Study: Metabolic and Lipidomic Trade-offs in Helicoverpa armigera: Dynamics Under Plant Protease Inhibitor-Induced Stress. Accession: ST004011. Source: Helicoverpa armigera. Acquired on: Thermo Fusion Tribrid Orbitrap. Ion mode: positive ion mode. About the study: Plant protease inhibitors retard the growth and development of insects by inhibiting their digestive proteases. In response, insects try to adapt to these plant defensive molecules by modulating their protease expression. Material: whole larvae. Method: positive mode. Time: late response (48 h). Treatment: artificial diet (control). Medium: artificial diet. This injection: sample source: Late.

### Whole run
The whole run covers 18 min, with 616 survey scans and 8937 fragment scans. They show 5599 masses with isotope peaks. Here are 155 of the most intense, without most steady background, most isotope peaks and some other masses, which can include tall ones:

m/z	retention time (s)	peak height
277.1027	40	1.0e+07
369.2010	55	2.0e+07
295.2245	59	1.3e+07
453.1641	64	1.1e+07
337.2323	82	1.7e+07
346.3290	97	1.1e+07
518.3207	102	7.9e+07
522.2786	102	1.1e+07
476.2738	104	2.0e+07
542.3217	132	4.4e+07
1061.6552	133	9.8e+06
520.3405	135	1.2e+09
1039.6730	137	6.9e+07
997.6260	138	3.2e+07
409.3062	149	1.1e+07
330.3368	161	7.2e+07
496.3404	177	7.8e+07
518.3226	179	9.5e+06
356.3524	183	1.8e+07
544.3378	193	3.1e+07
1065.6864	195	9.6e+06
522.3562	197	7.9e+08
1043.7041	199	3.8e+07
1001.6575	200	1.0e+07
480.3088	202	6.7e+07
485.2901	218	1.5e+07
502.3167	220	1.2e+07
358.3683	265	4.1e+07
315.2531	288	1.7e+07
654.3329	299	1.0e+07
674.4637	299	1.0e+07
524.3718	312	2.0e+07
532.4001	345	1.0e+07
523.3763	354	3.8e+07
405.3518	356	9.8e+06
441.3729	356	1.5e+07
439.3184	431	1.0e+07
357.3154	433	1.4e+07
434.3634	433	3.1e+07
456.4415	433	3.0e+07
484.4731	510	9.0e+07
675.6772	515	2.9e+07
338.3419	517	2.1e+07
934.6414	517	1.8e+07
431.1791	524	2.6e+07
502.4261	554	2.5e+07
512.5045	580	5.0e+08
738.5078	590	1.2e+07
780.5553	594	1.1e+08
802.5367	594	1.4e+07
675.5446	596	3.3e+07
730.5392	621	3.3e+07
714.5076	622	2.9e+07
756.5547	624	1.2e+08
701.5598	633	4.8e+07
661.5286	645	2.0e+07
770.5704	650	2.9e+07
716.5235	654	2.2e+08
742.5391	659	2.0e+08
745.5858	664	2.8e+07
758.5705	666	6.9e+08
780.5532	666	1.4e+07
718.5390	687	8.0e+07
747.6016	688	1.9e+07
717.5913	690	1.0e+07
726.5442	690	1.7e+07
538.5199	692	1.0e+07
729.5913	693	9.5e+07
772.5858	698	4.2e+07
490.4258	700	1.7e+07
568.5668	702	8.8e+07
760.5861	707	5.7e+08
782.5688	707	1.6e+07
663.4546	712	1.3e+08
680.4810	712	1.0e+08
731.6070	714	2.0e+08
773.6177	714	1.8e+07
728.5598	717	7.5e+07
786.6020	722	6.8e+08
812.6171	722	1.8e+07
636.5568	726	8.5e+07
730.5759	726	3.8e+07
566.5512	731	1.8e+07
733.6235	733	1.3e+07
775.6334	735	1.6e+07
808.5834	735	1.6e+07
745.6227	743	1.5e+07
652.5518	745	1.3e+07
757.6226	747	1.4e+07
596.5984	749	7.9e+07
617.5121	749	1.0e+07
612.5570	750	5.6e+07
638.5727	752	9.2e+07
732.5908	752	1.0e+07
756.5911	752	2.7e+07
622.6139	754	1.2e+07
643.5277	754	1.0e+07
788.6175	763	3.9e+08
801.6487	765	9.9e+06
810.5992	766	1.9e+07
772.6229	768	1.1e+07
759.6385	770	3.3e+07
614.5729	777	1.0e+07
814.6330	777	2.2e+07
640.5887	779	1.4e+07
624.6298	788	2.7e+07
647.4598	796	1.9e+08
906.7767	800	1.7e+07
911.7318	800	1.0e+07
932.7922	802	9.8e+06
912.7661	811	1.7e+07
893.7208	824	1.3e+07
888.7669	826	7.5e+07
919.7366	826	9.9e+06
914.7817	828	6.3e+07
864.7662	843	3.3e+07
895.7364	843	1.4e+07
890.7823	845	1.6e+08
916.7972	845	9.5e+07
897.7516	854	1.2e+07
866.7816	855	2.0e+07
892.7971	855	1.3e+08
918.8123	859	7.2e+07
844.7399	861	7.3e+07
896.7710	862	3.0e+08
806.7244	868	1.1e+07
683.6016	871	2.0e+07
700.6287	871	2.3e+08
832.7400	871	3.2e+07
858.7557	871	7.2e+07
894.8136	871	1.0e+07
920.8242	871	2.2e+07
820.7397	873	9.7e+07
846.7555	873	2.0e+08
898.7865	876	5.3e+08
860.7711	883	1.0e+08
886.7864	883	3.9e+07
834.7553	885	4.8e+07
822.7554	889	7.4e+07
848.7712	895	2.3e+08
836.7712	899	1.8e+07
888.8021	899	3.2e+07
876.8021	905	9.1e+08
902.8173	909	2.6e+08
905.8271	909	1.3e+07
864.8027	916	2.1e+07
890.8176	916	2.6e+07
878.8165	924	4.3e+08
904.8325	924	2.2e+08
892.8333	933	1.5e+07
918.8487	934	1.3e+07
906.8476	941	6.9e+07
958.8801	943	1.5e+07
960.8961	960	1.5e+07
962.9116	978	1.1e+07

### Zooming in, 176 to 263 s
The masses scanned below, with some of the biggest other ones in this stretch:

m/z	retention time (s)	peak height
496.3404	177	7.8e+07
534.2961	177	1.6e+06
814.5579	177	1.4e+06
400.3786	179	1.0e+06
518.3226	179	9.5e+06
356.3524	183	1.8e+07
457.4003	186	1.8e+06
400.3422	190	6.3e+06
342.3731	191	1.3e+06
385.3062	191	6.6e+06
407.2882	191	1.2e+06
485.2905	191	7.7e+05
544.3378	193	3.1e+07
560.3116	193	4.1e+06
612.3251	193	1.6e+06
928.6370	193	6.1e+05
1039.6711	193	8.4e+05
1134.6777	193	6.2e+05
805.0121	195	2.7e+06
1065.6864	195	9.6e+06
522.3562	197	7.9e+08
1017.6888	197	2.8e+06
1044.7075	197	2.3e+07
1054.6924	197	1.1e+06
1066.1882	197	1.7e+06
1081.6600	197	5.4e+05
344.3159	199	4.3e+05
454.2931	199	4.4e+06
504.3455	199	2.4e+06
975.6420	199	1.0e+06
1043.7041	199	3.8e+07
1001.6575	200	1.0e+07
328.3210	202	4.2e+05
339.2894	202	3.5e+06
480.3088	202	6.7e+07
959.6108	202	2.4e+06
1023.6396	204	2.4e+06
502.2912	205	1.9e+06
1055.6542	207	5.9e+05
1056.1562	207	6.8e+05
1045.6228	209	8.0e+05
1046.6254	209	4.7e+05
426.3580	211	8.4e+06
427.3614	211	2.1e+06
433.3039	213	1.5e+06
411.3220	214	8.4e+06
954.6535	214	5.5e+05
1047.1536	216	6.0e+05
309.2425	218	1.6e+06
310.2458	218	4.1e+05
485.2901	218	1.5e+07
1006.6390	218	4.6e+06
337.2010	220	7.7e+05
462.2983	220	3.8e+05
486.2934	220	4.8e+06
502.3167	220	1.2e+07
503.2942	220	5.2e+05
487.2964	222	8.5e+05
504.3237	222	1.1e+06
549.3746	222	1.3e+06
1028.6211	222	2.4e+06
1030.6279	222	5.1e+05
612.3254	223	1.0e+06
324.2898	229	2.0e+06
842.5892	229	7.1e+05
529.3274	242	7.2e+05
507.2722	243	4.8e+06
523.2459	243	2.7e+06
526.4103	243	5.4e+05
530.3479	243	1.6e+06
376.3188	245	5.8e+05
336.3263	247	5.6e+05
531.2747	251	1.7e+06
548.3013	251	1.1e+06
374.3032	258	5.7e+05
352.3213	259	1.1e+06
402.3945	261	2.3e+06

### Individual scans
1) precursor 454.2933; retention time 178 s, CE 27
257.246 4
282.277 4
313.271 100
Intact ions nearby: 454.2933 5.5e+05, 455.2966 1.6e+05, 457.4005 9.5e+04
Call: lysophosphatidylethanolamine; LPE 16:0; C21H44NO7P; [M+H]+.
Peak formulas, by exact mass: 282.277 C18H36NO+; 313.271 C19H37O3+

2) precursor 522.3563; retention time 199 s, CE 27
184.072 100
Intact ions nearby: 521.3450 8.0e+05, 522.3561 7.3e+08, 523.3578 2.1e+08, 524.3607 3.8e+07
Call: Ion formula C26H53NO7P+; adduct and structure open. Estimated probability 1.00. Likely class: Glycerophospholipids.
Peak formulas, by exact mass: 184.072 C5H15NO4P+

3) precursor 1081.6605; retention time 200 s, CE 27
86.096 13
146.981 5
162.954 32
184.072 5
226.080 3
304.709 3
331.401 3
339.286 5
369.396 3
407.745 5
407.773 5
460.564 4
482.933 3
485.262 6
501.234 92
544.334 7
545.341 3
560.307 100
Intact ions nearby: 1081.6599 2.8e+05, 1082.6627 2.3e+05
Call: Comes out with scan 2, and together they fit one molecule, C26H52NO7P, as [M+H]+ there and [2M+K]+ here. So this ion is probably C52H104KN2O14P2+.
Peak formulas, by exact mass: 86.096 C5H12N+; 162.954 C2H5KO4P+; 339.286 C21H39O3+

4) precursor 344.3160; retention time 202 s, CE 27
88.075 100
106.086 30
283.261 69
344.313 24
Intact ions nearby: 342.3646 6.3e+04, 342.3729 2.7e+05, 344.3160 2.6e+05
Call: [M+H]+ of C20H41NO3; a weak lead is N,N-bis(2-hydroxyethyl)hexadecanamide, CCCCCCCCCCCCCCCC(=O)N(CCO)CCO or something close to it. Estimated probability 0.65. Likely class: Fatty Acyls.
Peak formulas, by exact mass: 88.075 C4H10NO+; 106.086 C4H12NO2+; 283.261 C18H35O2+; 344.313 C20H42NO3+ (precursor)

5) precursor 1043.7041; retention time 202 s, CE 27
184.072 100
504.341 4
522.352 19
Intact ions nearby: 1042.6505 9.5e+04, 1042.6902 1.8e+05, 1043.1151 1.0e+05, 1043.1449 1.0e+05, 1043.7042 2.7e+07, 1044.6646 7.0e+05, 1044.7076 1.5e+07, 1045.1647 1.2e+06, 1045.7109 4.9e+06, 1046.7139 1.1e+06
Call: Comes out with scan 2, and the two masses fit one molecule, C26H52NO7P, as [M+H]+ there and [2M+H]+ here. So this ion is probably C52H105N2O14P2+.
Peak formulas, by exact mass: 184.072 C5H15NO4P+

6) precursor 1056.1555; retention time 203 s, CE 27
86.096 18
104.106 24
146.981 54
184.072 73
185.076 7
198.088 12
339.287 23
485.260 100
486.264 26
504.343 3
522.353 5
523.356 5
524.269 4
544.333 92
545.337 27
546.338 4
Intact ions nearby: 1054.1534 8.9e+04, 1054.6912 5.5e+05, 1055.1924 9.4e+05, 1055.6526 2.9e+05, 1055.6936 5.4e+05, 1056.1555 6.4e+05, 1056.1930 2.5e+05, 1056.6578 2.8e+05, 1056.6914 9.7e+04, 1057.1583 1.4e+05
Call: Low-mass fragments fit 104.106 C5H14NO+, 86.096 C5H12N+. Commonly read as 104.106 (choline), though other structures fit. The spectrum may be mixed.

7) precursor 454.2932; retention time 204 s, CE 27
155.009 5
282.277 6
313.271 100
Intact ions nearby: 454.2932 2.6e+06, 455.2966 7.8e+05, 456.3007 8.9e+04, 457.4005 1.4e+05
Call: lysophosphatidylethanolamine; LPE 16:0; C21H44NO7P; [M+H]+. The spectrum gives chain length, not branching or attachment site.
Peak formulas, by exact mass: 155.009 C3H8O5P+; 282.277 C18H36NO+; 313.271 C19H37O3+

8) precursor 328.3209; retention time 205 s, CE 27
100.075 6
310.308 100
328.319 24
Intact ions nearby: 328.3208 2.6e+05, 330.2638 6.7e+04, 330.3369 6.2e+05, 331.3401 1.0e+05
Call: Likely formula C20H41NO2 ([M+H]+, ion C20H42NO2+). Estimated probability 0.96.
Peak formulas, by exact mass: 100.075 C5H10NO+; 310.308 C20H40NO+; 328.319 C20H42NO2+ (precursor)

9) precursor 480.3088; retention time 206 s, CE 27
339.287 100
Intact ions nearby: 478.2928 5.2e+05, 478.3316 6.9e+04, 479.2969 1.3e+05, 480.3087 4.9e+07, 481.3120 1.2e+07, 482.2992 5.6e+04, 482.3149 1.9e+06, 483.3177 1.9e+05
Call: Fragments are those of a lysophosphatidylethanolamine. Mass fits LPE 18:1, C23H46NO7P, as [M+H]+. Double-bond position and branching are not determined.
Peak formulas, by exact mass: 339.287 C21H39O3+

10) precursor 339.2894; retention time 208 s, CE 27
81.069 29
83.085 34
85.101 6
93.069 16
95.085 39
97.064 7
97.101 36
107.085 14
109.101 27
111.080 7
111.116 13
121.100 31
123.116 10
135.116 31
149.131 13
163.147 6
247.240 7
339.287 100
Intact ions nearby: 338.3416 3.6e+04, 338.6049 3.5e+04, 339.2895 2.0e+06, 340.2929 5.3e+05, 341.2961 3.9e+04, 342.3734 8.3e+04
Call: Ion formula C21H39O3+; adduct and structure open. Estimated probability 1.00.
Peak formulas, by exact mass: 81.069 C6H9+; 83.085 C6H11+; 85.101 C6H13+; 93.069 C7H9+; 95.085 C7H11+; 97.064 C6H9O+; 97.101 C7H13+; 107.085 C8H11+; 109.101 C8H13+; 111.080 C7H11O+; 111.116 C8H15+; 121.100 C9H13+; 123.116 C9H15+; 135.116 C10H15+; 149.131 C11H17+; 163.147 C12H19+; 247.240 C18H31+; 339.287 C21H39O3+ (precursor)

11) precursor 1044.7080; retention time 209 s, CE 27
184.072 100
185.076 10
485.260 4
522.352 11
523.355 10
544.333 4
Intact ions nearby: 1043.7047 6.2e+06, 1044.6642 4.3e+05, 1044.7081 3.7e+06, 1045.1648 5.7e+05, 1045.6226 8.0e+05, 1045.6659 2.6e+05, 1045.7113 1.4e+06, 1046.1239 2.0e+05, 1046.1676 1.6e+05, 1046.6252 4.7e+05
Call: Ion formula C52H105N2O14P2+; adduct and structure open. The selected precursor is its M+1 isotope peak. Estimated probability 0.97.

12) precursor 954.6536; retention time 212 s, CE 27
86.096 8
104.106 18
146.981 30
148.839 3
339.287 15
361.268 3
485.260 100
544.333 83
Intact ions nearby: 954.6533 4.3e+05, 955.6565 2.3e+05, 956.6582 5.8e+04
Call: Low-mass fragments fit 104.106 C5H14NO+, 86.096 C5H12N+. Commonly read as 104.106 (choline), though other structures fit.

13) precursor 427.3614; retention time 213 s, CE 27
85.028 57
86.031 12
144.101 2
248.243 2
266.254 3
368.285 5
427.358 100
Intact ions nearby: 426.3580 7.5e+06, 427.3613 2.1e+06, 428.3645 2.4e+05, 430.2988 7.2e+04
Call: Ion formula C25H48NO4+; adduct and structure open. The selected precursor is its M+1 isotope peak. Estimated probability 0.98.

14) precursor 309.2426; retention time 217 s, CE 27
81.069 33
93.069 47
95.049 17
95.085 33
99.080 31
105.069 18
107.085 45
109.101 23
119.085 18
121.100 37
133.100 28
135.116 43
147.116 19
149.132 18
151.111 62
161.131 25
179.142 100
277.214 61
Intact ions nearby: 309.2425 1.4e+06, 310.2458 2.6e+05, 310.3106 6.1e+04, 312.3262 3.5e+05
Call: Likely the lipid FA 18:3;O methyl ester (C19H32O3, [M+H]+). Estimated probability 0.74.
Peak formulas, by exact mass: 81.069 C6H9+; 93.069 C7H9+; 95.049 C6H7O+; 95.085 C7H11+; 99.080 C6H11O+; 105.069 C8H9+; 107.085 C8H11+; 109.101 C8H13+; 119.085 C9H11+; 121.100 C9H13+; 133.100 C10H13+; 135.116 C10H15+; 147.116 C11H15+; 149.132 C11H17+; 151.111 C10H15O+; 161.131 C12H17+; 179.142 C12H19O+; 277.214 C18H29O2+

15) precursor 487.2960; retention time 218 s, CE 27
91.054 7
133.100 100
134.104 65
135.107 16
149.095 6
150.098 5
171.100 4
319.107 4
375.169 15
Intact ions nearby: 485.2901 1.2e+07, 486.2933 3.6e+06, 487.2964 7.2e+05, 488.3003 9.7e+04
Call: Formula candidates: C31H39N2O3+, score 0.48. Low-mass fragments fit 149.095 C10H13O+, 133.100 C10H13+, 91.054 C7H7+.

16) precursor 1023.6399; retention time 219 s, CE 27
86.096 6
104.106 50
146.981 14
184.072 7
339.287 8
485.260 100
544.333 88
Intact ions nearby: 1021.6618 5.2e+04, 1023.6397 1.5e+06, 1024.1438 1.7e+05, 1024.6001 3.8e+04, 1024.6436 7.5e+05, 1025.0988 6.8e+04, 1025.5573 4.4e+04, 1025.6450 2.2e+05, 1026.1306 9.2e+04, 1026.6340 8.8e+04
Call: Low-mass fragments fit 104.106 C5H14NO+, 86.096 C5H12N+. Commonly read as 104.106 (choline), though other structures fit.

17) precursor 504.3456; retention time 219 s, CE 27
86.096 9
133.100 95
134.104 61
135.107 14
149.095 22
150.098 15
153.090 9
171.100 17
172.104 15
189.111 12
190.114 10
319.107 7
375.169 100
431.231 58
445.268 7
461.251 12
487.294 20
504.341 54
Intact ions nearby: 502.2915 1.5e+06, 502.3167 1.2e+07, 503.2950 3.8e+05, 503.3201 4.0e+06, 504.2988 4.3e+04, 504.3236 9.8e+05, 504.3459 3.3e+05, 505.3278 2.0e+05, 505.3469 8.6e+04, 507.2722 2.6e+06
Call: Ion formula C26H51NO6P+; adduct and structure open. This ion alone may not settle the call. The spectrum may be mixed.

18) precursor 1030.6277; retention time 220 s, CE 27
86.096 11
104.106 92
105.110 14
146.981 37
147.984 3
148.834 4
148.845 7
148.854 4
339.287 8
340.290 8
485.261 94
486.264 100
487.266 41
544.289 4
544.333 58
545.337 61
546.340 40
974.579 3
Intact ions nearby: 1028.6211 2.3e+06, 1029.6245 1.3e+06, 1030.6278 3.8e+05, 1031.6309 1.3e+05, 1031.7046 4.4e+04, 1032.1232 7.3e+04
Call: Low-mass fragments fit 104.106 C5H14NO+, 86.096 C5H12N+. Commonly read as 104.106 (choline), though other structures fit.

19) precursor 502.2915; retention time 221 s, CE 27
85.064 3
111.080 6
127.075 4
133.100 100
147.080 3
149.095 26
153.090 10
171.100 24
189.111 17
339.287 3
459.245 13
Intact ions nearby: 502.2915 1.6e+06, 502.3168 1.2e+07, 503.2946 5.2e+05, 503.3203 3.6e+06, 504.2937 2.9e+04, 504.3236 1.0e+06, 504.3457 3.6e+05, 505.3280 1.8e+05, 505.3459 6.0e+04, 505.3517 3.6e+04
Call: This mass peaks at the same time as that of scan 9, and together they fit one molecule, C23H46NO7P, as [M+H]+ there and [M+Na]+ here. The ion is then C23H46NNaO7P+.
Peak formulas, by exact mass: 111.080 C7H11O+; 133.100 C10H13+; 149.095 C10H13O+; 153.090 C9H13O2+; 171.100 C9H15O3+; 189.111 C9H17O4+; 459.245 C21H41NaO7P+

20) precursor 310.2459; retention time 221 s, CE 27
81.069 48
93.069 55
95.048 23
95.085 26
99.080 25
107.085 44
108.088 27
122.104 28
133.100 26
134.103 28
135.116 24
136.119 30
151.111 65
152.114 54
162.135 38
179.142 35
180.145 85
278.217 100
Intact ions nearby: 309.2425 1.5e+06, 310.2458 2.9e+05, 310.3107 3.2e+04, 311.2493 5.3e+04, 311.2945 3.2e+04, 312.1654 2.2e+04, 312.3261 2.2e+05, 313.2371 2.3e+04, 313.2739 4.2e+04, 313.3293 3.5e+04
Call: Ion formula C19H33O3+; adduct and structure open. The selected precursor is its M+1 isotope peak.

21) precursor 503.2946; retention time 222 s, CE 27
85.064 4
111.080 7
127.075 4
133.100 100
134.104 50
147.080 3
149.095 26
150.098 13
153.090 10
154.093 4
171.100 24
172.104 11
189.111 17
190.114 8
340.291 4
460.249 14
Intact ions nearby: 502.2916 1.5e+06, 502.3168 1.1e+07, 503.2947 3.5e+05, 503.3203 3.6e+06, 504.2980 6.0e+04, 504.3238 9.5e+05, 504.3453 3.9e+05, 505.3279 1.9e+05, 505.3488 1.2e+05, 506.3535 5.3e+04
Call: Likely the lipid LPE 18:1 (C23H46NO7P, [M+Na]+). The selected precursor is its M+1 isotope peak. Estimated probability 0.75. The spectrum may be mixed.

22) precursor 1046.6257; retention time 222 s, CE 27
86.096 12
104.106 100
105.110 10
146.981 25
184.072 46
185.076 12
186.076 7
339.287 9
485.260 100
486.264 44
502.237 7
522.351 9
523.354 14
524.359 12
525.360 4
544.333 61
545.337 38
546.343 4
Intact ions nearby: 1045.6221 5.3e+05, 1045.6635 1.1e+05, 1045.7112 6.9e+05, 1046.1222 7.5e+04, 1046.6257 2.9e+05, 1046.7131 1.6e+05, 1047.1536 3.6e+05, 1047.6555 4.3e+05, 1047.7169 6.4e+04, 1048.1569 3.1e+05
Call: Low-mass fragments fit 104.106 C5H14NO+, 86.096 C5H12N+. Commonly read as 104.106 (choline), though other structures fit. The spectrum may be mixed.

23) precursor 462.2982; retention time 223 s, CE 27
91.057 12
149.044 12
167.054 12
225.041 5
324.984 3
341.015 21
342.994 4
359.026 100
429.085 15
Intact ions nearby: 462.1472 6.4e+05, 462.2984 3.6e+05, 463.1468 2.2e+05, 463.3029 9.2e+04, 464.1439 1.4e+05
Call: Reads as siloxane background ion. Estimated probability 0.95. The spectrum may be mixed.

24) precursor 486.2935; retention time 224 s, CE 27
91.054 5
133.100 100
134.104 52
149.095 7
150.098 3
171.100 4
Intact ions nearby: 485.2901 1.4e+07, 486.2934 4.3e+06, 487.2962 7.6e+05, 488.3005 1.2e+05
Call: [M+H]+ of C29H40O6; best candidate, uncertain: CCCc1ccc(C2OC(C(O)CO)C3OC(c4ccc(CCC)cc4)OC(CCC)C3O2)cc1. Estimated probability 0.69. Likely class: Benzene and substituted derivatives. The selected precursor is its M+1 isotope peak.

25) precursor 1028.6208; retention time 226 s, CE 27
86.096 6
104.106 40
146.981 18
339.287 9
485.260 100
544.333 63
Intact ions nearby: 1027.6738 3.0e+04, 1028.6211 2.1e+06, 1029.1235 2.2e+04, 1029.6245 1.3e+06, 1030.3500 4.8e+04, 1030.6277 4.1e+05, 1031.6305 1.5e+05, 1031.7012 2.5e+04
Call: Low-mass fragments fit 104.106 C5H14NO+, 86.096 C5H12N+. Commonly read as 104.106 (choline), though other structures fit.

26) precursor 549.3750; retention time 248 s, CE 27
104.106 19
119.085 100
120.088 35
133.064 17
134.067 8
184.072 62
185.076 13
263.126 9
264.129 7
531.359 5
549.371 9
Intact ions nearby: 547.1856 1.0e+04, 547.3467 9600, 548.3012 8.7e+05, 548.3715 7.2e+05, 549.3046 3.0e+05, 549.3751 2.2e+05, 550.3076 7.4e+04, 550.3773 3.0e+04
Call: Tentatively the lipid LPC 20:2 (C28H54NO7P, [M+H]+). The selected precursor is its M+1 isotope peak. Estimated probability 0.61. The spectrum may be mixed.

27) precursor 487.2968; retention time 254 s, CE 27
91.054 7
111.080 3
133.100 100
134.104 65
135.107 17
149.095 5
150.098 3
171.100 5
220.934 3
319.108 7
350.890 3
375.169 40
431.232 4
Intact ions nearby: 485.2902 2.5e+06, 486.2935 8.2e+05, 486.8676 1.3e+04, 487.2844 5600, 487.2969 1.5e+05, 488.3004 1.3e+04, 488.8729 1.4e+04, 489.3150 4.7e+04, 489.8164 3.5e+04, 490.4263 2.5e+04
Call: Ion formula C29H41O6+; adduct and structure open. The selected precursor is its M+2 isotope peak.

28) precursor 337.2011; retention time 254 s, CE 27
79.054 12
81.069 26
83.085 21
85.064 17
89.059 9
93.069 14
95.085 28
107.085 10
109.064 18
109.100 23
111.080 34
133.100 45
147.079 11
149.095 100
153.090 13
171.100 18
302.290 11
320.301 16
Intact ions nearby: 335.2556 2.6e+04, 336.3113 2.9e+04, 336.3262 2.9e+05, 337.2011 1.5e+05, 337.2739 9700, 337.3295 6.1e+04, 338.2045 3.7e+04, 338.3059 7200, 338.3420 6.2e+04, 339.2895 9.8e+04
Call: Tentative composition C19H29O5+. May be an in-source fragment. Estimated probability 0.89.
Peak formulas, by exact mass: 79.054 C6H7+; 81.069 C6H9+; 83.085 C6H11+; 85.064 C5H9O+; 93.069 C7H9+; 95.085 C7H11+; 107.085 C8H11+; 109.064 C7H9O+; 109.100 C8H13+; 111.080 C7H11O+; 133.100 C10H13+; 147.079 C10H11O+; 149.095 C10H13O+; 153.090 C9H13O2+; 171.100 C9H15O3+

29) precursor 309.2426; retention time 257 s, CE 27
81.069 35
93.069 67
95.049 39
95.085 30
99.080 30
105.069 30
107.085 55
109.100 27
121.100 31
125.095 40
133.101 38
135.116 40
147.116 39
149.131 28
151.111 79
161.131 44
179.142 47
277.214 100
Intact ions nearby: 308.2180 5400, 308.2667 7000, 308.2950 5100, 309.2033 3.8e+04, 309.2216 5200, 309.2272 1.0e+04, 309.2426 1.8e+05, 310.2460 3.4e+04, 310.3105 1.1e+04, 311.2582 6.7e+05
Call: Tentatively the lipid FA 18:3;O methyl ester (C19H32O3, [M+H]+). Estimated probability 0.61.
Peak formulas, by exact mass: 81.069 C6H9+; 93.069 C7H9+; 95.049 C6H7O+; 95.085 C7H11+; 99.080 C6H11O+; 105.069 C8H9+; 107.085 C8H11+; 109.100 C8H13+; 121.100 C9H13+; 125.095 C8H13O+; 133.101 C10H13+; 135.116 C10H15+; 147.116 C11H15+; 149.131 C11H17+; 151.111 C10H15O+; 161.131 C12H17+; 179.142 C12H19O+; 277.214 C18H29O2+

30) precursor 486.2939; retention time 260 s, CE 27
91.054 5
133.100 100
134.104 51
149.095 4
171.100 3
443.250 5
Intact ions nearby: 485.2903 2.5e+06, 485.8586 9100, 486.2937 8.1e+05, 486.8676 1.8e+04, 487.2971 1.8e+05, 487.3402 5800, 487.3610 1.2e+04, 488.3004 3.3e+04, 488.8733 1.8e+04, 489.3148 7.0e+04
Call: [M+H]+ of C29H40O6; best candidate, uncertain: CCCc1ccc(C2OC(C(O)CO)C3OC(c4ccc(CCC)cc4)OC(CCC)C3O2)cc1. Estimated probability 0.69. Likely class: Benzene and substituted derivatives. The selected precursor is its M+1 isotope peak.

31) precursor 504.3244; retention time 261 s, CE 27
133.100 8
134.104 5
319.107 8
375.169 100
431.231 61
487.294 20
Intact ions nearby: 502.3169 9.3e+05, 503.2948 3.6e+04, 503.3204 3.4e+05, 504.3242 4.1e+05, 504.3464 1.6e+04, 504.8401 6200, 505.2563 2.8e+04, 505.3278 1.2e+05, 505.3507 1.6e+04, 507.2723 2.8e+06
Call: Tentative composition C29H47NO4P+. Estimated probability 0.59.
Structure candidates for C29H43O4P [M+NH4]+, most likely first: CC(C)(C)c1cc2c(c(C(C)(C)C)c1)OP(=O)(O)Oc1c(cc(C(C)(C)C)cc1C(C)(C)C)C2 (29%); none of these (71%)
Peak formulas, by exact mass: 133.100 C10H13+; 319.107 C17H20O4P+; 375.169 C21H28O4P+; 431.231 C25H36O4P+; 487.294 C29H44O4P+

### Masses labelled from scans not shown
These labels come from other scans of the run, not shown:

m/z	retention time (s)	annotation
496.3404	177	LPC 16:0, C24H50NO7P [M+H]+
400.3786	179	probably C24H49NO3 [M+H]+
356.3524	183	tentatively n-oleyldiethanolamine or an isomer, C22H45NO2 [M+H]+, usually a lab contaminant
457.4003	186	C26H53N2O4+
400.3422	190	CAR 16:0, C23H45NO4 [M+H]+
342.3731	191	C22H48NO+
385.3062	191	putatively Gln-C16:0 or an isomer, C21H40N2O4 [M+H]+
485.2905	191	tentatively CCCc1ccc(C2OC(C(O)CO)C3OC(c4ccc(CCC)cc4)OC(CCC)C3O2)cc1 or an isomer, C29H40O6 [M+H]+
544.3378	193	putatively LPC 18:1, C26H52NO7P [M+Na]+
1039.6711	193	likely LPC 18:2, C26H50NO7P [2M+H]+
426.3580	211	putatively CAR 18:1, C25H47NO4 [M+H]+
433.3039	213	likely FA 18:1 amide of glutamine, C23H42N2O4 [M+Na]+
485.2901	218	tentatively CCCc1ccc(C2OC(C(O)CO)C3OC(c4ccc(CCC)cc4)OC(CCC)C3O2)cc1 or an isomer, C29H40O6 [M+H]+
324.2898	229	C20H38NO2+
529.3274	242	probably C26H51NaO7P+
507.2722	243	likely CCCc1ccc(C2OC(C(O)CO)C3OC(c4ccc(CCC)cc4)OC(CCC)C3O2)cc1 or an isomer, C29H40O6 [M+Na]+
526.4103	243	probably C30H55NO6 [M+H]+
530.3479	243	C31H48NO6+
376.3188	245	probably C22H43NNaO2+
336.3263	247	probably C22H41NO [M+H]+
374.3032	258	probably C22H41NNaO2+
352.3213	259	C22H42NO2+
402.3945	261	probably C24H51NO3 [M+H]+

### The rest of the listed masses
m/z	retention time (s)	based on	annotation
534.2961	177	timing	probably [M+K]+ of the molecule that gives 496.3404 (LPC 16:0)
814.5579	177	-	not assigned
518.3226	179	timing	probably [M+Na]+ of the molecule that gives 496.3404 (LPC 16:0)
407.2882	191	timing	probably [M+Na]+ of the molecule that gives 385.3062 (putatively Gln-C16:0 or an isomer)
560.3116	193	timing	probably [M+K]+ of the molecule that gives 544.3378 (putatively LPC 18:1)
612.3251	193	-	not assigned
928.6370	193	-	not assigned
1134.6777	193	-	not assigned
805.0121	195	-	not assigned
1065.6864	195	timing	probably [2M+Na]+ of the molecule that gives 544.3378 (putatively LPC 18:1)
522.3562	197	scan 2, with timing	probably [M+H]+ of the molecule that gives 544.3378 (putatively LPC 18:1)
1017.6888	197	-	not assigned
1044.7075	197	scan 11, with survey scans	probably an isotope peak of 1043.7041
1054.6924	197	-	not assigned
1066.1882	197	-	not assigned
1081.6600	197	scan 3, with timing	probably [2M+K]+ of the molecule that gives 544.3378 (putatively LPC 18:1)
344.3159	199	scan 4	tentatively N,N-bis(2-hydroxyethyl)hexadecanamide or an isomer, C20H41NO3 [M+H]+, usually a lab contaminant
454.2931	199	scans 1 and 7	LPE 16:0, C21H44NO7P [M+H]+
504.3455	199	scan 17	probably C26H51NO6P+ (the spectrum may be mixed)
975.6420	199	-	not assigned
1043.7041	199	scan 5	C52H105N2O14P2+
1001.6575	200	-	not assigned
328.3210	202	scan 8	probably C20H41NO2 [M+H]+
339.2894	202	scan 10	C21H39O3+
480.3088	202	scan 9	LPE 18:1, C23H46NO7P [M+H]+
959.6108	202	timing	probably [2M+H]+ of the molecule that gives 480.3088 (LPE 18:1)
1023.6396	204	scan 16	not assigned
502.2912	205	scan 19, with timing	probably [M+Na]+ of the molecule that gives 480.3088 (LPE 18:1)
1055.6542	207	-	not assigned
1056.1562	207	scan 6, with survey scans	probably an isotope peak of 1055.6542
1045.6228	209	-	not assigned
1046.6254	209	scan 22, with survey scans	probably an isotope peak of 1045.6228
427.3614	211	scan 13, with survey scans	probably an isotope peak of 426.3580
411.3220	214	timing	probably [M+H]+ of the molecule that gives 433.3039 (likely FA 18:1 amide of glutamine)
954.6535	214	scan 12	not assigned
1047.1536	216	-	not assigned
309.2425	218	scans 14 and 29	likely FA 18:3;O methyl ester, C19H32O3 [M+H]+
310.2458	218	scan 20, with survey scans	probably an isotope peak of 309.2425
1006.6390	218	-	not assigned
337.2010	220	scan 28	tentatively C19H29O5+
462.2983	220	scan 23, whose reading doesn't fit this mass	not assigned
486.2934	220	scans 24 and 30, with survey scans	probably an isotope peak of 485.2901
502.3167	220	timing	probably [M+NH4]+ of the molecule that gives 485.2901 (C29H40O6)
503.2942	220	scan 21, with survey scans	probably an isotope peak of 502.2912
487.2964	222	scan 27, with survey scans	probably an isotope peak of 485.2901
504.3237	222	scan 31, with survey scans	probably an isotope peak of 502.3167, and not the ion that its scan alone suggests
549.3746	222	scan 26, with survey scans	probably an isotope peak of 548.3714
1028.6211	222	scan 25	not assigned
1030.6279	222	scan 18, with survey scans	probably an isotope peak of 1028.6211
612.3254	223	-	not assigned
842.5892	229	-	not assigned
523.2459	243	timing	probably [M+K]+ of the molecule that gives 507.2722 (C29H40O6)
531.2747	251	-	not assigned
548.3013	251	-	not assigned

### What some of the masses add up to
- At 177 s, 3 masses probably come from one molecule, LPC 16:0 (C24H50NO7P): 496.3404 [M+H]+, 518.3226 [M+Na]+ and 534.2961 [M+K]+.
- At 191 s, 2 masses probably come from one molecule, putatively Gln-C16:0 or an isomer (C21H40N2O4): 385.3062 [M+H]+ and 407.2882 [M+Na]+.
- At 193 s, 5 masses probably come from one molecule, putatively LPC 18:1 (C26H52NO7P): 544.3378 [M+Na]+, 522.3562 [M+H]+, 560.3116 [M+K]+, 1065.6864 [2M+Na]+ and 1081.6600 [2M+K]+.
- At 202 s, 3 masses probably come from one molecule, LPE 18:1 (C23H46NO7P): 480.3088 [M+H]+, 502.2912 [M+Na]+ and 959.6108 [2M+H]+.
- At 213 s, 2 masses probably come from one molecule, likely FA 18:1 amide of glutamine (C23H42N2O4): 433.3039 [M+Na]+ and 411.3220 [M+H]+.
- At 218 s, 2 masses probably come from one molecule, tentatively CCCc1ccc(C2OC(C(O)CO)C3OC(c4ccc(CCC)cc4)OC(CCC)C3O2)cc1 or an isomer (C29H40O6): 485.2901 [M+H]+ and 502.3167 [M+NH4]+.
- At 243 s, 2 masses probably come from one molecule, likely CCCc1ccc(C2OC(C(O)CO)C3OC(c4ccc(CCC)cc4)OC(CCC)C3O2)cc1 or an isomer (C29H40O6): 507.2722 [M+Na]+ and 523.2459 [M+K]+.